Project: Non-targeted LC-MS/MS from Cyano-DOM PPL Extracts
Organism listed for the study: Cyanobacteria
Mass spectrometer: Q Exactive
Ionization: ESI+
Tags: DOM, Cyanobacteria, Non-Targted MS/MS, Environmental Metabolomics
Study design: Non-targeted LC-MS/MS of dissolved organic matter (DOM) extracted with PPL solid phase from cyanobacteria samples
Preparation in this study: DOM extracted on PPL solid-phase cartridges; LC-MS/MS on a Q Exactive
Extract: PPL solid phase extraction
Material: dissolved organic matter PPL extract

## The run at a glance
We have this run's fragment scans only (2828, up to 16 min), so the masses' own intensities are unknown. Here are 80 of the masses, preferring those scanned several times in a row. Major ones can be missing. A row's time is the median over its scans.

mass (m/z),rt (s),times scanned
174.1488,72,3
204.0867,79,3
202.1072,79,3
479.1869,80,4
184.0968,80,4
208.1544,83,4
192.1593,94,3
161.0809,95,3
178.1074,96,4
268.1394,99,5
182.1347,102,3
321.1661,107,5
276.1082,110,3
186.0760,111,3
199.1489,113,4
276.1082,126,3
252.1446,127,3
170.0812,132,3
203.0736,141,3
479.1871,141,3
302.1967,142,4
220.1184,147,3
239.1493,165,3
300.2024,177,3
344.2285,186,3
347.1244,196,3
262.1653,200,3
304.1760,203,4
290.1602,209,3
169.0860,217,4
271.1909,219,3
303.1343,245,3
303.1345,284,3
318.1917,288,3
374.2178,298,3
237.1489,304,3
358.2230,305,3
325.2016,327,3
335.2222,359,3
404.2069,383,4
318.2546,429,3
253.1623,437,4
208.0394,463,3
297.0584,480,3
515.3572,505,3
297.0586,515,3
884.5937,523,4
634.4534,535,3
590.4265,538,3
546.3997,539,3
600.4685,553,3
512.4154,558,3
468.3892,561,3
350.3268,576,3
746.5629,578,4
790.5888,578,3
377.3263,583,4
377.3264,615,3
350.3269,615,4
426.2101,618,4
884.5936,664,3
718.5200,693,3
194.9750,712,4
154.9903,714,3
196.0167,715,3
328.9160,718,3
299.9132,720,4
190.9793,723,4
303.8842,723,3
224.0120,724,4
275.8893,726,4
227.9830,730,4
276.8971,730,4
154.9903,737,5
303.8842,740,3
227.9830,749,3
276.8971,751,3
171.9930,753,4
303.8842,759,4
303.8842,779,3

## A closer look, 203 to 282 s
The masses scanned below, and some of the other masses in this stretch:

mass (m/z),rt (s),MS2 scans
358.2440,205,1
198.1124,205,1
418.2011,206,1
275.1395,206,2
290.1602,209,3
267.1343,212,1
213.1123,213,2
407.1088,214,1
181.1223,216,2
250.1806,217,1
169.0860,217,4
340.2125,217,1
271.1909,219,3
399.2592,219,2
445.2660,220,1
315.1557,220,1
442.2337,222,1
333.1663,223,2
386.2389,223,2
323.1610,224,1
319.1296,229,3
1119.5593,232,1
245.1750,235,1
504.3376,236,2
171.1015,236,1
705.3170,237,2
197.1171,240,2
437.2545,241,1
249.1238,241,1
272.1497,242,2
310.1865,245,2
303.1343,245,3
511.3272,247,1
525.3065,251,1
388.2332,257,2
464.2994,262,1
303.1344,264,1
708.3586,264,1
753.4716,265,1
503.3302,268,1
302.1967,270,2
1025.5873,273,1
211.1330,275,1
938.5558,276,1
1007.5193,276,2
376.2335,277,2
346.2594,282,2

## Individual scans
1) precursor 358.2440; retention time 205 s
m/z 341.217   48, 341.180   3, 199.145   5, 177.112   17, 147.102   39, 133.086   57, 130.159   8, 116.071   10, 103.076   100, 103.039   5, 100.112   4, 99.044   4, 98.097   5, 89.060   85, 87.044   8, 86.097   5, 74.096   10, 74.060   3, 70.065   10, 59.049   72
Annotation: Likely COCCOCCOCCOCCOCCOCCOCCO (C15H32O8, [M+NH4]+).
Assigned peaks: 59.049 C3H7O+; 87.044 C4H7O2+; 89.060 C4H9O2+; 103.039 C4H7O3+; 103.076 C5H11O2+ from *CCOCCOC; 133.086 C6H13O3+; 147.102 C7H15O3+ from *CCOCCOCCOC; 177.112 C8H17O4+; 341.217 C15H33O8+ (NH3 lost)
Candidates for C15H32O8 [M+NH4]+, with the chance of each: 0.77 COCCOCCOCCOCCOCCOCCOCCO; 0.23 none of these

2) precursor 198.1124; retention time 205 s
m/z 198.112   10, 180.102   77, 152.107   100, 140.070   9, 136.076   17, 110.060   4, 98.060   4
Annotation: Likely formula C10H15NO3 ([M+H]+, ion C10H16NO3+).
Assigned peaks: 98.060 C5H8NO+; 110.060 C6H8NO+ (C4H8O2 lost); 136.076 C8H10NO+ (C2H6O2 lost); 140.070 C7H10NO2+ (C3H6O lost); 152.107 C9H14NO+ (CH2O2 lost); 180.102 C10H14NO2+ (H2O lost); 198.112 precursor

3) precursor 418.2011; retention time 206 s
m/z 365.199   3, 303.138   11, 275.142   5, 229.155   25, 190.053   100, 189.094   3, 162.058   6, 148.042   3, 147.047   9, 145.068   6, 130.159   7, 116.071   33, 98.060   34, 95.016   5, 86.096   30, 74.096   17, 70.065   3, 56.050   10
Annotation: Likely formula C18H31N3O6S ([M+H]+, ion C18H32N3O6S+).
Assigned peaks: 56.050 C3H6N+; 74.096 C4H12N+; 86.096 C5H12N+; 95.016 C2H7O2S+; 98.060 C5H8NO+; 116.071 C5H10NO2+; 130.159 C8H20N+; 145.068 C7H13OS+; 147.047 C6H11O2S+; 162.058 C6H12NO2S+; 190.053 C7H12NO3S+; 229.155 C11H21N2O3+; 275.142 C12H23N2O3S+; 303.138 C13H23N2O4S+
Candidates for C18H31N3O6S [M+H]+, with the chance of each: 0.06 CCC(C)C(NC(=O)C(CCS(C)=O)NC(C)=O)C(=O)N1CCCC1C(=O)O (in silico); 0.04 CC(=O)NC(CCS(C)=O)C(=O)NC(CC(C)C)C(=O)N1CCCC1C(=O)O (in silico); 0.90 none of these

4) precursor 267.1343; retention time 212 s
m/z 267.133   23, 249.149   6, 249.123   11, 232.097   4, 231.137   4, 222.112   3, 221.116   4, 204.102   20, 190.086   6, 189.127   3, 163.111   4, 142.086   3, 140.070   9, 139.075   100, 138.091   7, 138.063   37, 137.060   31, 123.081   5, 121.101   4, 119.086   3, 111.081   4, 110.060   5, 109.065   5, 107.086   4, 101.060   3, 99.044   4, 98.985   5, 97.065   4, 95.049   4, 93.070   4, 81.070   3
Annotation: Tentative composition C13H19N2O4+.
Assigned peaks: 93.070 C7H9+; 97.065 C6H9O+; 109.065 C7H9O+; 110.060 C6H8NO+; 123.081 C8H11O+; 137.060 C8H9O2+; 138.091 C8H12NO+; 139.075 C8H11O2+; 190.086 C11H12NO2+ (C2H7NO2 lost); 204.102 C12H14NO2+ (CH5NO2 lost); 249.123 C13H17N2O3+ (H2O lost); 267.133 precursor

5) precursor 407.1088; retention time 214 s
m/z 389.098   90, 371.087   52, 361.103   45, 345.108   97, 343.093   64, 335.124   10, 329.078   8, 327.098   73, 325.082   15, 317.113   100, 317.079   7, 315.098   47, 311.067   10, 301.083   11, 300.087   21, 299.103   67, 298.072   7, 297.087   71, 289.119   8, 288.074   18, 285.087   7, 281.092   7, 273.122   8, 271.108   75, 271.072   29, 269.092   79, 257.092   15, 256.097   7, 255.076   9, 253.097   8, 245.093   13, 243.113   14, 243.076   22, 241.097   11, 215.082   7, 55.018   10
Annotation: Likely formula C18H18N2O9 ([M+H]+, ion C18H19N2O9+).
Assigned peaks: 55.018 C3H3O+; 215.082 C12H11N2O2+; 241.097 C14H13N2O2+; 243.076 C13H11N2O3+; 243.113 C14H15N2O2+; 245.093 C13H13N2O3+; 253.097 C15H13N2O2+; 255.076 C14H11N2O3+; 256.097 C15H14NO3+; 257.092 C14H13N2O3+; 269.092 C15H13N2O3+; 271.072 C14H11N2O4+; 271.108 C15H15N2O3+; 273.122 C15H17N2O3+; 281.092 C16H13N2O3+; 285.087 C15H13N2O4+; 288.074 C14H12N2O5+•; 289.119 C15H17N2O4+; 297.087 C16H13N2O4+; 298.072 C16H12NO5+; 299.103 C16H15N2O4+; 300.087 C16H14NO5+; 301.083 C15H13N2O5+; 311.067 C16H11N2O5+; 315.098 C16H15N2O5+ (C2H4O4 lost); 317.079 C15H13N2O6+ (C3H6O3 lost); 317.113 C16H17N2O5+ (C2H2O4 lost); 325.082 C17H13N2O5+; 327.098 C17H15N2O5+ (CH4O4 lost); 329.078 C16H13N2O6+ (C2H6O3 lost); 335.124 C16H19N2O6+ (C2O3 lost); 343.093 C17H15N2O6+ (CH2O2 + H2O lost); 345.108 C17H17N2O6+ (CH2O3 lost); 361.103 C17H17N2O7+ (CH2O2 lost); 371.087 C18H15N2O7+ (2 H2O lost); 389.098 C18H17N2O8+ (H2O lost)

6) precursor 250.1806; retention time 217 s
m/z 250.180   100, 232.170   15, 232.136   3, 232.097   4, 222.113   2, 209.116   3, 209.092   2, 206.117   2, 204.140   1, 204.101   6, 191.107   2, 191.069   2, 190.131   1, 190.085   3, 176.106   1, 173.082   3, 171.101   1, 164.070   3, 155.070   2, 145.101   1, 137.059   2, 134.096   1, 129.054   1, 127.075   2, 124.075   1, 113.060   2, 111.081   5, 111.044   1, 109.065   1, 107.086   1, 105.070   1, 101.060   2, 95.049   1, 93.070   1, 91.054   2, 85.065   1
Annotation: Composition C15H24NO2+; not identified further.
Assigned peaks: 85.065 C5H9O+; 91.054 C7H7+; 93.070 C7H9+; 95.049 C6H7O+; 101.060 C5H9O2+; 105.070 C8H9+; 107.086 C8H11+; 109.065 C7H9O+; 111.044 C6H7O2+; 111.081 C7H11O+; 113.060 C6H9O2+; 124.075 C7H10NO+; 127.075 C7H11O2+; 134.096 C9H12N+; 137.059 C8H9O2+; 145.101 C11H13+; 164.070 C9H10NO2+ (C6H14 lost); 191.107 C12H15O2+ (C3H9N lost); 206.117 C12H16NO2+ (C3H8 lost); 232.170 C15H22NO+ (H2O lost); 250.180 precursor

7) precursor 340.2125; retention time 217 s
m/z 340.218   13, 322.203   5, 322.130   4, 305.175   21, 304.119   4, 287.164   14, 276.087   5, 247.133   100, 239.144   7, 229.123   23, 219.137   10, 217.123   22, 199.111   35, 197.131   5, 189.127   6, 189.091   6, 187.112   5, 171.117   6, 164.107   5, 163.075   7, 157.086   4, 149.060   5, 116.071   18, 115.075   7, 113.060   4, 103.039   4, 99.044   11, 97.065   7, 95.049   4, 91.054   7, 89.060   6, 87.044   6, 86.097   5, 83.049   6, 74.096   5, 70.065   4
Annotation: Likely formula C18H26O5 ([M+NH4]+, ion C18H30NO5+).
Assigned peaks: 83.049 C5H7O+; 87.044 C4H7O2+; 91.054 C7H7+; 95.049 C6H7O+; 97.065 C6H9O+; 99.044 C5H7O2+; 103.039 C4H7O3+; 113.060 C6H9O2+; 115.075 C6H11O2+; 149.060 C9H9O2+; 157.086 C8H13O3+; 163.075 C10H11O2+; 164.107 C10H14NO+; 171.117 C13H15+; 187.112 C13H15O+; 189.127 C13H17O+; 219.137 C14H19O2+; 229.123 C15H17O2+; 239.144 C17H19O+; 247.133 C15H19O3+; 287.164 C18H23O3+ (2 H2O + NH3 lost); 305.175 C18H25O4+ (H2O + NH3 lost); 322.203 C18H28NO4+ (H2O lost)

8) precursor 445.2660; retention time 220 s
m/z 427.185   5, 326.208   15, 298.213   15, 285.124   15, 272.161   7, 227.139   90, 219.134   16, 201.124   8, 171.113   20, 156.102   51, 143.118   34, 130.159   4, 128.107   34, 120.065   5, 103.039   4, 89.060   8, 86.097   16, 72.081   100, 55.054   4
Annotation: Likely formula C20H36N4O7 ([M+H]+, ion C20H37N4O7+).
Assigned peaks: 55.054 C4H7+; 72.081 C4H10N+; 86.097 C5H12N+; 89.060 C4H9O2+; 103.039 C4H7O3+; 120.065 C4H10NO3+; 128.107 C7H14NO+; 130.159 C8H20N+; 143.118 C7H15N2O+; 156.102 C8H14NO2+; 171.113 C8H15N2O2+; 201.124 C9H17N2O3+; 219.134 C9H19N2O4+; 227.139 C11H19N2O3+; 272.161 C12H22N3O4+; 298.213 C15H28N3O3+; 326.208 C16H28N3O4+
Candidates for C20H36N4O7 [M+H]+, with the chance of each: 0.11 CCC(C)C(NC(C)=O)C(=O)NC(C)C(=O)NC(C(=O)NC(C(=O)O)C(C)O)C(C)C (in silico); 0.89 none of these

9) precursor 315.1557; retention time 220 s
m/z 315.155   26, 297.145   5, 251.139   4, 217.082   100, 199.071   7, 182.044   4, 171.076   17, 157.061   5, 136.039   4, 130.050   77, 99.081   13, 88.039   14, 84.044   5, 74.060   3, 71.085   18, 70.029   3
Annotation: Composition C14H23N2O6+; not identified further.
Assigned peaks: 71.085 C5H11+; 84.044 C4H6NO+; 88.039 C3H6NO2+; 99.081 C6H11O+; 130.050 C5H8NO3+; 136.039 C7H6NO2+; 157.061 C6H9N2O3+; 171.076 C7H11N2O3+; 182.044 C8H8NO4+; 199.071 C8H11N2O4+; 217.082 C8H13N2O5+ (C6H10O lost); 297.145 C14H21N2O5+ (H2O lost); 315.155 precursor

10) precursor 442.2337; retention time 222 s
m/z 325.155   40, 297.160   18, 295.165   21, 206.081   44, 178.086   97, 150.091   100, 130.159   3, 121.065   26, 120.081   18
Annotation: Likely formula C24H31N3O5 ([M+H]+, ion C24H32N3O5+). Likely class: Carboxylic acids and derivatives.
Assigned peaks: 120.081 C8H10N+; 121.065 C8H9O+; 150.091 C9H12NO+; 178.086 C10H12NO2+; 206.081 C11H12NO3+; 295.165 C15H23N2O4+; 297.160 C18H21N2O2+; 325.155 C19H21N2O3+

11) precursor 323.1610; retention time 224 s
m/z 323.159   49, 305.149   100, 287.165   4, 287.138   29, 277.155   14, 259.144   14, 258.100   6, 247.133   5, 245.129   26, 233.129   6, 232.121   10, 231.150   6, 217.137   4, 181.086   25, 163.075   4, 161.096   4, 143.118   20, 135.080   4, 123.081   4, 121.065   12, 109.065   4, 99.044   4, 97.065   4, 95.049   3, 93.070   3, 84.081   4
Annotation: Likely formula C16H22N2O5 ([M+H]+, ion C16H23N2O5+).
Assigned peaks: 99.044 C5H7O2+; 109.065 C7H9O+; 121.065 C8H9O+; 123.081 C8H11O+; 143.118 C7H15N2O+; 181.086 C10H13O3+; 231.150 C14H19N2O+ (C2H4O4 lost); 232.121 C13H16N2O2+•; 233.129 C13H17N2O2+ (C3H6O3 lost); 245.129 C14H17N2O2+ (C2H6O3 lost); 259.144 C15H19N2O2+ (CH2O2 + H2O lost); 277.155 C15H21N2O3+ (CH2O2 lost); 287.138 C16H19N2O3+ (2 H2O lost); 305.149 C16H21N2O4+ (H2O lost); 323.159 precursor

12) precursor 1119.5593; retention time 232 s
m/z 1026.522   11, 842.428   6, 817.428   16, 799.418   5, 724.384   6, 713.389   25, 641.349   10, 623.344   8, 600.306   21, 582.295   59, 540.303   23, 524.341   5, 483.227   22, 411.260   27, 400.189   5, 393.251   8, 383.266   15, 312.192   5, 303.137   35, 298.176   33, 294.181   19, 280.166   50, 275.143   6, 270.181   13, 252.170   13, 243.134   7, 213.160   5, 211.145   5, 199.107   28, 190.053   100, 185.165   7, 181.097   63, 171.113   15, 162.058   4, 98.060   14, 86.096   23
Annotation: By mass alone: 98.060 C5H8NO+, 86.096 C5H12N+. Formula: undetermined. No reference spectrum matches.

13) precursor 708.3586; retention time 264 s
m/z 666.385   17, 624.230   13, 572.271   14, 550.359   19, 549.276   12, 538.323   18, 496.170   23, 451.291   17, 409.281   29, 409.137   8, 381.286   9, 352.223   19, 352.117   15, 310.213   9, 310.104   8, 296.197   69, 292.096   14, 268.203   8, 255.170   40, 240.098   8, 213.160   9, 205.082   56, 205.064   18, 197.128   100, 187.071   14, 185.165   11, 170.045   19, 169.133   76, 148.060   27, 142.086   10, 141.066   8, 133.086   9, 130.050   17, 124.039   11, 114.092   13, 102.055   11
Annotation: By mass alone: 141.066 C6H9N2O2+, 130.050 C5H8NO3+, 114.092 C6H12NO+, 102.055 C4H8NO2+. Formula: undetermined. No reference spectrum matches.

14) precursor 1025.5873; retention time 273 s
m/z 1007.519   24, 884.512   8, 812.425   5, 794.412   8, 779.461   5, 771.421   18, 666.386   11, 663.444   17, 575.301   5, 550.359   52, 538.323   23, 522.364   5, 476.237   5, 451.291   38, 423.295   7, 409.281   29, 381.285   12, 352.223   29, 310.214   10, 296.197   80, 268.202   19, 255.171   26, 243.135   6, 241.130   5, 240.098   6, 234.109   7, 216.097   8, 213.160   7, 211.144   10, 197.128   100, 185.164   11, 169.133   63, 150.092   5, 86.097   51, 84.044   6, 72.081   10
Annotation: By mass alone: 150.092 C9H12NO+, 86.097 C5H12N+, 84.044 C4H6NO+, 72.081 C4H10N+. Formula: undetermined. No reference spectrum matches.

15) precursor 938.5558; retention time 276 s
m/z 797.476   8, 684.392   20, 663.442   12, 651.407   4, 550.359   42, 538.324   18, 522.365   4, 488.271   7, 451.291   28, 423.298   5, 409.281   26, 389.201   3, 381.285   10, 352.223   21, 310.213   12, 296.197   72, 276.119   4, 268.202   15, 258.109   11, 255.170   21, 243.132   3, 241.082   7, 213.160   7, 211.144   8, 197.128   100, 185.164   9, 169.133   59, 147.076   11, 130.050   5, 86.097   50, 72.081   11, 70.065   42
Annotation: By mass alone: 147.076 C5H11N2O3+, 130.050 C5H8NO3+, 86.097 C5H12N+, 72.081 C4H10N+, 70.065 C4H8N+. Formula: undetermined. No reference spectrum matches.

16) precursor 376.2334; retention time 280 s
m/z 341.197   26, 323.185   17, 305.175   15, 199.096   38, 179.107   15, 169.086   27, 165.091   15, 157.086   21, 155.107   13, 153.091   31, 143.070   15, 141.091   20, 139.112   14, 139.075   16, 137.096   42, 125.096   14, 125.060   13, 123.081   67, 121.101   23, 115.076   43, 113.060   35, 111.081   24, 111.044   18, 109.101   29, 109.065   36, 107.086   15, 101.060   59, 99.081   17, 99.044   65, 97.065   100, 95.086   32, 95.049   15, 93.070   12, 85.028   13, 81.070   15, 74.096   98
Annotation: Composition C18H34NO7+; not identified further.
Assigned peaks: 81.070 C6H9+; 85.028 C4H5O2+; 93.070 C7H9+; 95.049 C6H7O+; 95.086 C7H11+; 97.065 C6H9O+; 99.044 C5H7O2+; 99.081 C6H11O+; 101.060 C5H9O2+; 107.086 C8H11+; 109.065 C7H9O+; 109.101 C8H13+; 111.044 C6H7O2+; 111.081 C7H11O+; 113.060 C6H9O2+; 115.076 C6H11O2+; 121.101 C9H13+; 123.081 C8H11O+; 125.060 C7H9O2+; 125.096 C8H13O+; 137.096 C9H13O+; 139.075 C8H11O2+; 139.112 C9H15O+; 141.091 C8H13O2+; 143.070 C7H11O3+; 153.091 C9H13O2+; 155.107 C9H15O2+; 157.086 C8H13O3+; 165.091 C10H13O2+; 169.086 C9H13O3+; 179.107 C11H15O2+; 199.096 C10H15O4+; 305.175 C18H25O4+; 323.185 C18H27O5+ (2 H2O + NH3 lost); 341.197 C18H29O6+ (H2O + NH3 lost)

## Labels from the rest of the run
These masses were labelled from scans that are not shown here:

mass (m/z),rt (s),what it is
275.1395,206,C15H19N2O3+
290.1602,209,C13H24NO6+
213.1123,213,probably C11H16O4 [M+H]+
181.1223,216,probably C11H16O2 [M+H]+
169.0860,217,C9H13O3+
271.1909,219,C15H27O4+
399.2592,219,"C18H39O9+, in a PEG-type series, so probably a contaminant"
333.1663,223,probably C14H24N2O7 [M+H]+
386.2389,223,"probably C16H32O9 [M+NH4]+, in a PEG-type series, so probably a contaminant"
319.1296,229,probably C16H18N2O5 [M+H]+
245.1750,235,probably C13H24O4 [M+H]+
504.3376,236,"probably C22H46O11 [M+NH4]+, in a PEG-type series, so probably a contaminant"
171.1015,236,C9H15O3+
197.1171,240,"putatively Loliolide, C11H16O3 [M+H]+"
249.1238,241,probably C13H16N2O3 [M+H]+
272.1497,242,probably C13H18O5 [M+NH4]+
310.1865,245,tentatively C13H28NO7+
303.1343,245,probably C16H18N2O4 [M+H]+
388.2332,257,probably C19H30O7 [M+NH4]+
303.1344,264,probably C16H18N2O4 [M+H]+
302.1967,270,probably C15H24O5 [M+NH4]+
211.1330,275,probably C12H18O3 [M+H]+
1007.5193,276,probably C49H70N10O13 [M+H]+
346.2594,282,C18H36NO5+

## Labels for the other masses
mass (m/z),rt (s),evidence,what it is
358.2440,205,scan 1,"likely COCCOCCOCCOCCOCCOCCOCCO, C15H32O8 [M+NH4]+, usually a lab contaminant"
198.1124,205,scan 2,probably C10H15NO3 [M+H]+
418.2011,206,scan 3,probably C18H31N3O6S [M+H]+
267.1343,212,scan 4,tentatively C13H19N2O4+
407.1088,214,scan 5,probably C18H18N2O9 [M+H]+
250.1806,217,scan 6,C15H24NO2+
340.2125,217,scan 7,probably C18H26O5 [M+NH4]+
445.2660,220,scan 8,probably C20H36N4O7 [M+H]+
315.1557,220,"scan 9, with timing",probably [M+H-H2O]+ of the molecule that gives 333.1663 (C14H24N2O7)
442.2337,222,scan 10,probably C24H31N3O5 [M+H]+
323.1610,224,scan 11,probably C16H22N2O5 [M+H]+
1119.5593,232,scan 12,unlabelled
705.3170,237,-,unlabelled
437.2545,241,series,"likely a PEG-type polymer or detergent, one of a series with steps of C2H4O"
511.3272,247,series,"likely a PEG-type polymer or detergent, one of a series with steps of C2H4O"
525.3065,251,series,"likely a PEG-type polymer or detergent, one of a series with steps of C2H4O"
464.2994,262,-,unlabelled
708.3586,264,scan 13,unlabelled
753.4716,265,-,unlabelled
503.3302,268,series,"likely a PEG-type polymer or detergent, one of a series with steps of C2H4O"
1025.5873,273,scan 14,unlabelled
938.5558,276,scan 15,unlabelled
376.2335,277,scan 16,C18H34NO7+

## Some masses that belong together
- At 223 s, 2 masses probably come from one molecule, C14H24N2O7: 333.1663 [M+H]+ and 315.1557 [M+H-H2O]+.